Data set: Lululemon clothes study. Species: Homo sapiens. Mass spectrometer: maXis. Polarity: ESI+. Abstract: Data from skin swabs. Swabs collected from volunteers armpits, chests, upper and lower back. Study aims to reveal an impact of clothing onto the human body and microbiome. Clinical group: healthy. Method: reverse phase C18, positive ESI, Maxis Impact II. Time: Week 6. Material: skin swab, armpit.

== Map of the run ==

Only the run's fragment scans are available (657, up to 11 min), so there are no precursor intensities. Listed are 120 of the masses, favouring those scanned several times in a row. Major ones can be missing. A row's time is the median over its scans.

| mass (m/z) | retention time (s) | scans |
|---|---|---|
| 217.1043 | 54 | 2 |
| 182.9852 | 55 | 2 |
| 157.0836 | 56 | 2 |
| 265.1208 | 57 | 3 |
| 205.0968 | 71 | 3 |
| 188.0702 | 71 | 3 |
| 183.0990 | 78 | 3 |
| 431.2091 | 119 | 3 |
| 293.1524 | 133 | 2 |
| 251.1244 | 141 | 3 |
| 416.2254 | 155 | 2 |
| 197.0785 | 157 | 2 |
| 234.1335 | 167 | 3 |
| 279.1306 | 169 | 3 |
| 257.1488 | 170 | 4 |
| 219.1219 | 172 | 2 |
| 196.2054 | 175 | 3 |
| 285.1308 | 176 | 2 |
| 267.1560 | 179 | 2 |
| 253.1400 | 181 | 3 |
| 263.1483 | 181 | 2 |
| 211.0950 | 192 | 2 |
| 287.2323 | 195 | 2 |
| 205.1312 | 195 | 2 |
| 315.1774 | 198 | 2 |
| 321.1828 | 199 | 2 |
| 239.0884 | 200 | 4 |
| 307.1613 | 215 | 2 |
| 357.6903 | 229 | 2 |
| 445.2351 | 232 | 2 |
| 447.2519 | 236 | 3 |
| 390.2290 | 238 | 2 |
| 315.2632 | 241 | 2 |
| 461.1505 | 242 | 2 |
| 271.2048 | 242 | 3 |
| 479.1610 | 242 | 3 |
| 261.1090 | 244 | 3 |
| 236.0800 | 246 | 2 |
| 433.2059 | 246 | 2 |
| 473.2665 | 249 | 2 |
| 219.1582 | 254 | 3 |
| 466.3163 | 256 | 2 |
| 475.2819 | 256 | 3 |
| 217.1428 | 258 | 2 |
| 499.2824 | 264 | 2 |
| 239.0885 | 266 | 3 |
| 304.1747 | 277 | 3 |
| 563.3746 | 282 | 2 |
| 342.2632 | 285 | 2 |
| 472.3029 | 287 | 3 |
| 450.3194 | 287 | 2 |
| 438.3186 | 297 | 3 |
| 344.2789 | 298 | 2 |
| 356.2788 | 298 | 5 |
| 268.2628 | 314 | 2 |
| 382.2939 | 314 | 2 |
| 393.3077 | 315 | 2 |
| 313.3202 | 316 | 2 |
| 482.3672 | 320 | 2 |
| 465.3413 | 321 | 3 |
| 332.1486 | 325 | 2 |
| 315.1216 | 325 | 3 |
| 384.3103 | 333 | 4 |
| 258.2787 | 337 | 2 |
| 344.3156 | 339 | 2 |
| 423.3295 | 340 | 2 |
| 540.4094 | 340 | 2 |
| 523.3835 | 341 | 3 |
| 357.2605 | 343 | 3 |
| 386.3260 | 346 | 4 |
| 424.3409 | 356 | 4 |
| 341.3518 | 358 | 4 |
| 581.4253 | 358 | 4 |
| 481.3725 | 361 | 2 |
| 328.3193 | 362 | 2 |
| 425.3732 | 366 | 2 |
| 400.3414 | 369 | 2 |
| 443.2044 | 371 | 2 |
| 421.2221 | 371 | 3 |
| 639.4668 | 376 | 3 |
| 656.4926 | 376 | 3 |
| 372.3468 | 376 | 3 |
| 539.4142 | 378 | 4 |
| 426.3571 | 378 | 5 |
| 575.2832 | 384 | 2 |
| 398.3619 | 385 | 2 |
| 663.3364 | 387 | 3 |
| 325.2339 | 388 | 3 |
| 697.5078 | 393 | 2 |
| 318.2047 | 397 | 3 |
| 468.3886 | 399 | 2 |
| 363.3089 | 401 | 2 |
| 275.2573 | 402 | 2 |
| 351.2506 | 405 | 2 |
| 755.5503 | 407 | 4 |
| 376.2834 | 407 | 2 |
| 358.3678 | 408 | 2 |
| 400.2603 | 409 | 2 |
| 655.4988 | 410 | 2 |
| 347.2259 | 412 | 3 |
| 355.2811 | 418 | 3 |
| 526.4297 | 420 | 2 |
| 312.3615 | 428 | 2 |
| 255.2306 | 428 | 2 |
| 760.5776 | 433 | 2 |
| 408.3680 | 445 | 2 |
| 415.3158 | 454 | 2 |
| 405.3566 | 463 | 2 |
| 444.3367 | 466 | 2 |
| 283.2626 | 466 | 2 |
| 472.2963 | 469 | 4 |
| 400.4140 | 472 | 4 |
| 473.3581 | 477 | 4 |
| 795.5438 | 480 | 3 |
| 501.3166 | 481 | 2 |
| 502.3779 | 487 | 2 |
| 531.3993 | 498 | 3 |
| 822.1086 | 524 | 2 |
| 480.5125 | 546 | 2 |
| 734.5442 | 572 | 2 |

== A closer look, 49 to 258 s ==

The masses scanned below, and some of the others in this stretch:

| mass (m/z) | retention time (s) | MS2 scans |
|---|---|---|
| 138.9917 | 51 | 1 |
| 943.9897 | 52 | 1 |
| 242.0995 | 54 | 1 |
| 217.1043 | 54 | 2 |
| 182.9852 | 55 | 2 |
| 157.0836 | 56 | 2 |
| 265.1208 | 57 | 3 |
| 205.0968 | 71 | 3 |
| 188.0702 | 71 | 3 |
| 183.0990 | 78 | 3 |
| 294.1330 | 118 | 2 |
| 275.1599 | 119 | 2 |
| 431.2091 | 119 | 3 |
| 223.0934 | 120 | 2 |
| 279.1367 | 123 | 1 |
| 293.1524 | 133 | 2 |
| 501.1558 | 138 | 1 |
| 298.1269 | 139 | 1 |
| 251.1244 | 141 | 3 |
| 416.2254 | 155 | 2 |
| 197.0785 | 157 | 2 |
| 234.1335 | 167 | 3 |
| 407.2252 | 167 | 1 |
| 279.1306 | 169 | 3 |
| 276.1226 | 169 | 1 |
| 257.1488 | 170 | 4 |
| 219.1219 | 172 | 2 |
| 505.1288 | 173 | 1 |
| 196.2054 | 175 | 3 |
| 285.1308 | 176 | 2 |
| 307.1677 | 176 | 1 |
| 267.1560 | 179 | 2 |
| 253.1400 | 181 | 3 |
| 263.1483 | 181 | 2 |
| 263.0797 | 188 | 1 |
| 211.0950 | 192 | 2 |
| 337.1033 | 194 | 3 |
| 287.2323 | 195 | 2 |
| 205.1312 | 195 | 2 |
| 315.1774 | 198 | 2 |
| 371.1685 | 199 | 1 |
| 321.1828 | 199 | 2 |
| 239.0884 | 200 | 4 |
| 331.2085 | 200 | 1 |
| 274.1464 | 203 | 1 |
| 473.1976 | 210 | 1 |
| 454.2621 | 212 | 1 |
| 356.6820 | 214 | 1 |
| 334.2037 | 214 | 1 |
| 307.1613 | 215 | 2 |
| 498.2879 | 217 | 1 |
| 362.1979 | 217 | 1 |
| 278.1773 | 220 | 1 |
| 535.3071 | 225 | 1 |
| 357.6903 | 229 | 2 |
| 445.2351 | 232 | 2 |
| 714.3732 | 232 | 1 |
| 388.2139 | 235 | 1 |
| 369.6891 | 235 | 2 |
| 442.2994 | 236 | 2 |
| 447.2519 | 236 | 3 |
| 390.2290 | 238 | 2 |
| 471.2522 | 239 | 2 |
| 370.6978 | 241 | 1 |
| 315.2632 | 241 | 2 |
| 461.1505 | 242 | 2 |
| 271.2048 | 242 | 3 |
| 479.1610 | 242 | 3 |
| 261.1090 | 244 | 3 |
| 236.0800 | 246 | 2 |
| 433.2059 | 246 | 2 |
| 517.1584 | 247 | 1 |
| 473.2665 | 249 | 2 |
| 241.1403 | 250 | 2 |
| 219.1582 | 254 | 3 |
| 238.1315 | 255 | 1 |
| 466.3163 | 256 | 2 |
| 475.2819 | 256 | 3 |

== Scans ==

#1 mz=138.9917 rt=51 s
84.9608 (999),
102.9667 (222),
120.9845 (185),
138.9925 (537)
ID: Probably not a sample metabolite as such: calcium adduct ion, CaCH7O5+. A better scan would help confirm this.

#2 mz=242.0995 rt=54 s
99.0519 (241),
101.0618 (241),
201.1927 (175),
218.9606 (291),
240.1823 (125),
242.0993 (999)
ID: Ion formula probably C9H17NNaO5+. Another ion of the same compound would help confirm this.

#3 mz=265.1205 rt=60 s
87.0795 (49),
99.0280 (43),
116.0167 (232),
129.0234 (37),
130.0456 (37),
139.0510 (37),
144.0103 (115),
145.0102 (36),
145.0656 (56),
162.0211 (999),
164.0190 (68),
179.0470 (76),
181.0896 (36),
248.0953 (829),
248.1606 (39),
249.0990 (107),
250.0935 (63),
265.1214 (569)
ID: Ion formula probably C10H21N2O4S+.
Peak assignments:
265.1214: C10H21N2O4S+ (precursor)
248.0953: C10H18NO4S+ (NH3 lost)
179.0470: C5H11N2O3S+ (C5H10O lost)
162.0211: C5H8NO3S+
145.0656: C10H9O+
144.0103: C5H6NO2S+
116.0167: C4H6NOS+
99.0280: C5H7S+
87.0795: C5H11O+

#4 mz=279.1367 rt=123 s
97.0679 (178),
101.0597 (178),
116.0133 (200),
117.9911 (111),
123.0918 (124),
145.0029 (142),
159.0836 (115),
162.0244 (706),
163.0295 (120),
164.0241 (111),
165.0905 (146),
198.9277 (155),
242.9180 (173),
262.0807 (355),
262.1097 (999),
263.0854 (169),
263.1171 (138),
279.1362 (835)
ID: Ion formula probably C11H23N2O4S+. A better scan would help confirm this.

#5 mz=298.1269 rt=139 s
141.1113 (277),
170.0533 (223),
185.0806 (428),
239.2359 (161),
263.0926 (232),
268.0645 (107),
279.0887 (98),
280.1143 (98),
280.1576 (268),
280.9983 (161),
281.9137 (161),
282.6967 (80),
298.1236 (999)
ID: Composition C12H21NNaO6+; not identified further. Another ion of the same compound would help confirm this.

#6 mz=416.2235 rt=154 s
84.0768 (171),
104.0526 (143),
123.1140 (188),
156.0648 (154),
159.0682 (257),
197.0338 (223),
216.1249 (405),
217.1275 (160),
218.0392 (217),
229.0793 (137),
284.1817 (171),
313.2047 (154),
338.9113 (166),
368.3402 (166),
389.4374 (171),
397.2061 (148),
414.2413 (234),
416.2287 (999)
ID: Composition C20H34NO8+; not identified further. A better scan would help confirm this.

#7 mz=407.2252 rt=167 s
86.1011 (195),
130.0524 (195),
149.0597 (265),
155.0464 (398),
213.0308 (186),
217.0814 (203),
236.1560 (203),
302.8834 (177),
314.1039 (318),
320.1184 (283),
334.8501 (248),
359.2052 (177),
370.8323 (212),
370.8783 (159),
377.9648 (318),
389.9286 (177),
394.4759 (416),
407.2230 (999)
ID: Composition C17H36NaO9+; not identified further. Another ion of the same compound would help confirm this. Some main peaks are unassigned, so the spectrum may be mixed.

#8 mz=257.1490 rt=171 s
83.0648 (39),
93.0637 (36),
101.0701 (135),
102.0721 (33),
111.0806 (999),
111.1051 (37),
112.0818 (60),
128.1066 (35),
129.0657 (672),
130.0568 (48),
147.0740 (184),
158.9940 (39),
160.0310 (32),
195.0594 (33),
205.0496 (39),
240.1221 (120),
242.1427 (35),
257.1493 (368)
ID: C12H21N2O4+; most likely C12H20N2O4 as [M+H]+. No structure assigned. A better scan would help confirm this.
Peak assignments:
257.1493: C12H21N2O4+ (precursor)
240.1221: C12H18NO4+ (NH3 lost)
129.0657: C5H9N2O2+
111.0806: C7H11O+
101.0701: C4H9N2O+

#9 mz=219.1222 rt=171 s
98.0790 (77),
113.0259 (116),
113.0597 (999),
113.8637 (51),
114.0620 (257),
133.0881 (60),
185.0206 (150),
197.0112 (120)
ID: Ion formula probably C10H19O5+. A better scan would help confirm this.
Peak assignments:
113.0597: C6H9O2+

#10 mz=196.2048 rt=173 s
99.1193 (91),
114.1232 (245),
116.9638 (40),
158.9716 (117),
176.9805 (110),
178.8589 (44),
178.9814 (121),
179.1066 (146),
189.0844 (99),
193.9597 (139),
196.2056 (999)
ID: Ion formula probably C13H26N+.

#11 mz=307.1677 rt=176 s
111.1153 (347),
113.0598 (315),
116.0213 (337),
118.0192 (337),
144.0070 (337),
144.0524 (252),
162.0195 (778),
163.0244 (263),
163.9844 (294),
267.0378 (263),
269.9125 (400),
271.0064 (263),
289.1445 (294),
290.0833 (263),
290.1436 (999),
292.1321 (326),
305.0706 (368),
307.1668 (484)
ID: Ion formula probably C13H27N2O4S+. A better scan would help confirm this.

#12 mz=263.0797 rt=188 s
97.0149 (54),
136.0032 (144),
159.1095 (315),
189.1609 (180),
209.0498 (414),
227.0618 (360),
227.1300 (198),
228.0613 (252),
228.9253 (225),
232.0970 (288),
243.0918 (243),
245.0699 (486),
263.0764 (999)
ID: Neutral losses: H2O to 245.0699, 3 H2O to 209.0498.

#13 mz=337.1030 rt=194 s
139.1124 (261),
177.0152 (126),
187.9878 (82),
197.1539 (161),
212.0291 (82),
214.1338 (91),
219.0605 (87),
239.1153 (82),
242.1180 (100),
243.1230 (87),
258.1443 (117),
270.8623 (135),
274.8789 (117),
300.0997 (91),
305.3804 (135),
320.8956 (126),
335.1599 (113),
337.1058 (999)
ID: Ion formula probably C18H18NaO5+. Another ion of the same compound would help confirm this.

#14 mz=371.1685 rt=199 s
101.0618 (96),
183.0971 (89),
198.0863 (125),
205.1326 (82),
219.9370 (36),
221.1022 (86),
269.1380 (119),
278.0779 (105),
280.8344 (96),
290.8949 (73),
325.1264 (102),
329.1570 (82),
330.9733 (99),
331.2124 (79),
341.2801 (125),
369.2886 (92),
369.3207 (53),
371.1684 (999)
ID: Neutral losses: C2H2O to 329.1570, C2H6O to 325.1264.

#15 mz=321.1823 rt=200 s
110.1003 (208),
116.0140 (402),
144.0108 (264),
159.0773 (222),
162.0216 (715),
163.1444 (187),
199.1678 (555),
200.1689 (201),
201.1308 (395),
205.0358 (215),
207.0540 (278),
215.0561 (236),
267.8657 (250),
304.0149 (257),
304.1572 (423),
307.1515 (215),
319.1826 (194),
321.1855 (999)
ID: Tentative formulas, best first: C14H29N2O4S+ 0.35; C17H25N2O4+ 0.32. Neutral losses: NH3 to 304.1572.

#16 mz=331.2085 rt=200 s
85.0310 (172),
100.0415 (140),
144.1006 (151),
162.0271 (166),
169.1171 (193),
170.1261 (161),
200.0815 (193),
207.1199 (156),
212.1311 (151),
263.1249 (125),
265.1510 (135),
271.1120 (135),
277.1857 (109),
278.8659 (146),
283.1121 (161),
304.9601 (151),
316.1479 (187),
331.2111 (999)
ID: Composition C15H32NaO6+; not identified further. Another ion of the same compound would help confirm this. Some main peaks are unassigned, so the spectrum may be mixed.

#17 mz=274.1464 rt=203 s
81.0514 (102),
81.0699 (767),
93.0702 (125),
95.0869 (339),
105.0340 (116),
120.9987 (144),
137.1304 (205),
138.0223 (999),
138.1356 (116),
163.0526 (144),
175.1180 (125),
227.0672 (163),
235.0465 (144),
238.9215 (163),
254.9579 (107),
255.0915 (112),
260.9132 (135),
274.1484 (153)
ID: C13H24NO3S+; most likely C13H23NO3S as [M+H]+. No structure assigned. A better scan would help confirm this.
Possible structures for C13H23NO3S [M+H]+ (probability):
CC1(C)C2CCC1(C)C(NC(=O)CS(C)(=O)=O)C2 (in silico) (0.13)
something else (0.87)
Peak assignments:
274.1484: C13H24NO3S+ (precursor)
138.0223: C3H8NO3S+
105.0340: C7H5O+
95.0869: C7H11+
93.0702: C7H9+
81.0699: C6H9+

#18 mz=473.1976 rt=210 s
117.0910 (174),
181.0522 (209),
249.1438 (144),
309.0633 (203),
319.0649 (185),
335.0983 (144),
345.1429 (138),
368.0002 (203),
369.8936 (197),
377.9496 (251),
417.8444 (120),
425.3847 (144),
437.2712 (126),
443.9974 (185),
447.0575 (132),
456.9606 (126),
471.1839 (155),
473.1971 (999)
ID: Composition C20H34NaO11+; not identified further. Another ion of the same compound would help confirm this.

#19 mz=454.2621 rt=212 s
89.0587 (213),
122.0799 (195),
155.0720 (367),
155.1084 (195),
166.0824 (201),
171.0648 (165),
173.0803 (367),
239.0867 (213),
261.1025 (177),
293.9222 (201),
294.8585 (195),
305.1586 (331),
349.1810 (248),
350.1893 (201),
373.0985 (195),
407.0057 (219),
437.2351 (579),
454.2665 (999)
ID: Composition C20H40NO10+; not identified further. A better scan would help confirm this.
Peak assignments:
454.2665: C20H40NO10+ (precursor)
437.2351: C20H37O10+ (NH3 lost)
305.1586: C14H25O7+
173.0803: C8H13O4+
171.0648: C8H11O4+
155.1084: C9H15O2+
155.0720: C8H11O3+
89.0587: C4H9O2+

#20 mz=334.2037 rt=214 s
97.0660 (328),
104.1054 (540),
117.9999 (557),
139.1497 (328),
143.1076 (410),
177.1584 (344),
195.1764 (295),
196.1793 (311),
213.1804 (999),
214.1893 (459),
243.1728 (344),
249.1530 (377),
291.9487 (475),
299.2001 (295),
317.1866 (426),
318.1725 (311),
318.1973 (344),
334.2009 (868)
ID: Ion formula probably C19H28NO4+. A better scan would help confirm this. Some main peaks are unassigned, so the spectrum may be mixed.

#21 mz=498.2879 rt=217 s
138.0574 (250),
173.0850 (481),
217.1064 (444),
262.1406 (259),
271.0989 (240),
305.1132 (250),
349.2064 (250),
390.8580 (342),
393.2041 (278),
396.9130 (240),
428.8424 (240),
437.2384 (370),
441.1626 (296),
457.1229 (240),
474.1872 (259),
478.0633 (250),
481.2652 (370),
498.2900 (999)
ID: Composition C22H44NO11+; not identified further. A better scan would help confirm this.

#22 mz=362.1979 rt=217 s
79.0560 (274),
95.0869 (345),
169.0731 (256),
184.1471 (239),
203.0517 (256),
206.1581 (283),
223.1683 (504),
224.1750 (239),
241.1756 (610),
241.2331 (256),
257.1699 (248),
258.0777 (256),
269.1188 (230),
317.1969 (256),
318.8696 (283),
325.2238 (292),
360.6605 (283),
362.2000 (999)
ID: Fragments with one fitting formula: 95.0869 C7H11+, 79.0560 C6H7+.

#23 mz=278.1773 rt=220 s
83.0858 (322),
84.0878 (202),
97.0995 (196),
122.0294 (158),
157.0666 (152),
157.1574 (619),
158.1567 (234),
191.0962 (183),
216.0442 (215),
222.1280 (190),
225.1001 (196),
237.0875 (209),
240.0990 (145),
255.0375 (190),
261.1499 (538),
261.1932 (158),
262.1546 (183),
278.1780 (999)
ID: Ion formula probably C16H24NO3+. A better scan would help confirm this.

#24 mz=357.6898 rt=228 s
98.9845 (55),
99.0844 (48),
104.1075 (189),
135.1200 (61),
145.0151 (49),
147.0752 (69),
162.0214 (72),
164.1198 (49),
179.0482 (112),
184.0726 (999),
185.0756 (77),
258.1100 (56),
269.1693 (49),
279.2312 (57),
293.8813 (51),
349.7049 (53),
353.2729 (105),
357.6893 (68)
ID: Fragments with one fitting formula: 147.0752 C5H11N2O3+, 104.1075 C5H14NO+. Often a marker: 104.1075 (choline); isomers are possible.

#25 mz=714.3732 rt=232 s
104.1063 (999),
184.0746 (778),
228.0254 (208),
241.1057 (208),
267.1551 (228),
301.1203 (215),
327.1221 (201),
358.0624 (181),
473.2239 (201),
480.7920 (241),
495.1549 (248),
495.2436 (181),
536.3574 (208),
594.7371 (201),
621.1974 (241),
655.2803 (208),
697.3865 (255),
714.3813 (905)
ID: Fragments with one fitting formula: 104.1063 C5H14NO+. Often a marker: 104.1063 (choline); isomers are possible.

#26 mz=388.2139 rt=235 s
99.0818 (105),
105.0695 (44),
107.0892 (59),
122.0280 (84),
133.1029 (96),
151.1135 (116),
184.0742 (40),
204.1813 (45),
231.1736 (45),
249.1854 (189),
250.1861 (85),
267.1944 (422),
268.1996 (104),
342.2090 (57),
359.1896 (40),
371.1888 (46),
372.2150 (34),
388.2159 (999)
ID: Ion formula probably C19H34NO5S+.
Peak assignments:
388.2159: C19H34NO5S+ (precursor)
371.1888: C19H31O5S+ (NH3 lost)
359.1896: C18H31O5S+ (CH3N lost)
342.2090: C18H32NO3S+ (CH2O2 lost)
267.1944: C16H27O3+
249.1854: C16H25O2+
231.1736: C16H23O+
151.1135: C10H15O+
122.0280: C3H8NO2S+
105.0695: C8H9+
99.0818: C6H11O+

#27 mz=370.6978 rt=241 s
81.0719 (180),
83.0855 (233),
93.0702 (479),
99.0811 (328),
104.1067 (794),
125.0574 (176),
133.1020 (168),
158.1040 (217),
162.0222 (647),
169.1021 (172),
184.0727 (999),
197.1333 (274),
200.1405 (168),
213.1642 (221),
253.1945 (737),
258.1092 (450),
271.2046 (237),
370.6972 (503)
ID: Fragments with one fitting formula: 104.1067 C5H14NO+, 83.0855 C6H11+. Often a marker: 104.1067 (choline); isomers are possible.

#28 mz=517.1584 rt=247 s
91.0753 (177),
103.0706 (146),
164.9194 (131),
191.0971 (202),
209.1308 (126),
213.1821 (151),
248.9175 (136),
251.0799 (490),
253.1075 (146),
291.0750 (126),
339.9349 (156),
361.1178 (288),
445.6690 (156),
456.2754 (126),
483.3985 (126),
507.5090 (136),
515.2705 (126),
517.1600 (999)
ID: Fragments with one fitting formula: 91.0753 C4H11O2+.

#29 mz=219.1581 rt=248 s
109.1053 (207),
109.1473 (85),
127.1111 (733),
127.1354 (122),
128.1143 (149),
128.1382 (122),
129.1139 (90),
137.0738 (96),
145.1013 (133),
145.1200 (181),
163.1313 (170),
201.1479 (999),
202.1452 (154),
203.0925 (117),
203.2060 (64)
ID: Probably MG 8:0, C11H22O4, as [M+H]+. A better scan would help confirm this.
Peak assignments:
201.1479: C11H21O3+ (H2O lost)
163.1313: C8H19O3+ (C3H4O lost)
127.1111: C8H15O+ (C3H8O3 lost)

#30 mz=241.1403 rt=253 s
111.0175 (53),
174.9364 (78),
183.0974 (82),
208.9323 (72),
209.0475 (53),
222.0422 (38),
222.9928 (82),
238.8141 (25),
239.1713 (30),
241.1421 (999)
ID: Elutes with scan 29, and together they fit one molecule, C11H22O4, as [M+H]+ there and [M+Na]+ here. That would make the ion C11H22NaO4+.

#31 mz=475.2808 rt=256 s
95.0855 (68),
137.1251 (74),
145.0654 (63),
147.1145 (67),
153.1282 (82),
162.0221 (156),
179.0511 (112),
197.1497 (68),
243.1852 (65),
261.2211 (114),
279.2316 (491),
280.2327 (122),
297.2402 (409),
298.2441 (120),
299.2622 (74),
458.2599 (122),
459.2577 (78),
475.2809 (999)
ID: Ion formula probably C23H43N2O6S+. A better scan would help confirm this.
Peak assignments:
475.2809: C23H43N2O6S+ (precursor)
459.2577: C22H39N2O6S+ (CH4 lost)
458.2599: C23H40NO6S+ (NH3 lost)
297.2402: C18H33O3+
279.2316: C18H31O2+
261.2211: C18H29O+
243.1852: C16H23N2+
162.0221: C5H8NO3S+
153.1282: C10H17O+
147.1145: C6H15N2O2+
145.0654: C10H9O+
95.0855: C7H11+

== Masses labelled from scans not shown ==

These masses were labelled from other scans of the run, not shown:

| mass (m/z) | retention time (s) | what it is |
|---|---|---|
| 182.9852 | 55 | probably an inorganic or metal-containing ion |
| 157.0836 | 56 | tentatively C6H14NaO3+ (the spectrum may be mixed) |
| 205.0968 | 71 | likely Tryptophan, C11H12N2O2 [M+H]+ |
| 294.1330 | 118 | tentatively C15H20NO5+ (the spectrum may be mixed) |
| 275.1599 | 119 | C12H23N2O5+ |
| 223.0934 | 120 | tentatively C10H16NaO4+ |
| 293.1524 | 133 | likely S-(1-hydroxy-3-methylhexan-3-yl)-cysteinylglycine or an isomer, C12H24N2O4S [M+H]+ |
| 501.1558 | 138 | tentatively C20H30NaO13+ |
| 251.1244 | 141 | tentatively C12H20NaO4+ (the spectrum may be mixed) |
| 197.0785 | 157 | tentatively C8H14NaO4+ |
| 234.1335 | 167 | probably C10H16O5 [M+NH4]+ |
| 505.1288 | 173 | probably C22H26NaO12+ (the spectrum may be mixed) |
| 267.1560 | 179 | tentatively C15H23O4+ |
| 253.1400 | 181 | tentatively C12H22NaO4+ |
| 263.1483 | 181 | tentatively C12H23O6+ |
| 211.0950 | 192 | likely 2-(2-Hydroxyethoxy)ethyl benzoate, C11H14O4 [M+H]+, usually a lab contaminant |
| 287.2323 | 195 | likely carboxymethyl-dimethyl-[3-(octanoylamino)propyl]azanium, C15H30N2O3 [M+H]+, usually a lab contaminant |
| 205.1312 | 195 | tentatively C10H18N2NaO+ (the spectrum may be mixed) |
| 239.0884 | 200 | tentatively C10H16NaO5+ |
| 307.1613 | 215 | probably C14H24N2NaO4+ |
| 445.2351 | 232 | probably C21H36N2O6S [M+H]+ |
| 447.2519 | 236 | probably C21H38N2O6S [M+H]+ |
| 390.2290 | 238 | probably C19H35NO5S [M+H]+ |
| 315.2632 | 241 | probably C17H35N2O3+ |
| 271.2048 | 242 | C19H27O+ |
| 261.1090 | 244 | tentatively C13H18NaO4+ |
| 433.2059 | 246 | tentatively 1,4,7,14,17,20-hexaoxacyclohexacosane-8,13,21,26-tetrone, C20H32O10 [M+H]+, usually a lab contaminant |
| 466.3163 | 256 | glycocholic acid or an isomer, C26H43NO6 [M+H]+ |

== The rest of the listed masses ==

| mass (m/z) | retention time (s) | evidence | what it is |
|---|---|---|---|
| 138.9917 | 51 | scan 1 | probably a calcium adduct ion |
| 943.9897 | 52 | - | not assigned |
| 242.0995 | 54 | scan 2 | tentatively C9H17NNaO5+ |
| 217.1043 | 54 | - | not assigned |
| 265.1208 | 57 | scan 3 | tentatively C10H21N2O4S+ |
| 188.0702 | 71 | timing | probably [M+H-NH3]+ of the molecule that gives 205.0968 (likely Tryptophan) |
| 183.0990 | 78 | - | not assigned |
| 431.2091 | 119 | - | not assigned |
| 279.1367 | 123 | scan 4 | tentatively C11H23N2O4S+ |
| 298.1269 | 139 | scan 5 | probably C12H21NNaO6+ |
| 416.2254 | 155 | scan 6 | probably C20H34NO8+ |
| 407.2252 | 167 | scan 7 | probably C17H36NaO9+ (the spectrum may be mixed) |
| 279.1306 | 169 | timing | probably [M+Na]+ of the molecule that gives 257.1488 (C12H20N2O4) |
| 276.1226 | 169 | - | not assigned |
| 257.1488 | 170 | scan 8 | probably C12H20N2O4 [M+H]+ |
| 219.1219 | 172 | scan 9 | tentatively C10H19O5+ |
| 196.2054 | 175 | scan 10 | tentatively C13H26N+ |
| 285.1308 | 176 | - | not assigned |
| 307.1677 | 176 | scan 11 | tentatively C13H27N2O4S+ |
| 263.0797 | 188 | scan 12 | not assigned |
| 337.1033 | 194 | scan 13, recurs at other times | tentatively C18H18NaO5+ (perhaps background, or a peak's tail) |
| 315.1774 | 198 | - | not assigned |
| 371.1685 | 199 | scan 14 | not assigned |
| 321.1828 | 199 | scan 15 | not assigned |
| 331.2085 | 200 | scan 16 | probably C15H32NaO6+ (the spectrum may be mixed) |
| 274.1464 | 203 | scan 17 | probably C13H23NO3S [M+H]+ |
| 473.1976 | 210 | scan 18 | probably C20H34NaO11+ |
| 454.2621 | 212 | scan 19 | probably C20H40NO10+ |
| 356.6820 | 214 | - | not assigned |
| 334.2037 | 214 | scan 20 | tentatively C19H28NO4+ (the spectrum may be mixed) |
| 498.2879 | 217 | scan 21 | probably C22H44NO11+ |
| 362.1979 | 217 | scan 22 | not assigned |
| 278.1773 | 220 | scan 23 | tentatively C16H24NO3+ |
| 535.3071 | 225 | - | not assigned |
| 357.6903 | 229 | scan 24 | not assigned |
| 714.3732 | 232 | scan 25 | not assigned |
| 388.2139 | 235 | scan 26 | tentatively C19H34NO5S+ |
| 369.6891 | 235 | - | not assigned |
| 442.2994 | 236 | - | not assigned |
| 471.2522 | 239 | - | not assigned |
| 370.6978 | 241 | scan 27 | not assigned |
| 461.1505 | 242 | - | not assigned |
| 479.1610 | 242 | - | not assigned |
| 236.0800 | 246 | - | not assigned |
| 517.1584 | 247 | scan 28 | not assigned |
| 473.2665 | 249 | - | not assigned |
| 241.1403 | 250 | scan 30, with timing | probably [M+Na]+ of the molecule that gives 219.1582 (likely MG 8:0) |
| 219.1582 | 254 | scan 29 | likely MG 8:0, C11H22O4 [M+H]+ |
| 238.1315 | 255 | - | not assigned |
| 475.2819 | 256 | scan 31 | tentatively C23H43N2O6S+ |

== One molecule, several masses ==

- At 71 s, 2 masses probably come from one molecule, likely Tryptophan (C11H12N2O2): 205.0968 [M+H]+ and 188.0702 [M+H-NH3]+.
- At 170 s, 2 masses probably come from one molecule, C12H20N2O4: 257.1488 [M+H]+ and 279.1306 [M+Na]+.
- At 254 s, 2 masses probably come from one molecule, likely MG 8:0 (C11H22O4): 219.1582 [M+H]+ and 241.1403 [M+Na]+.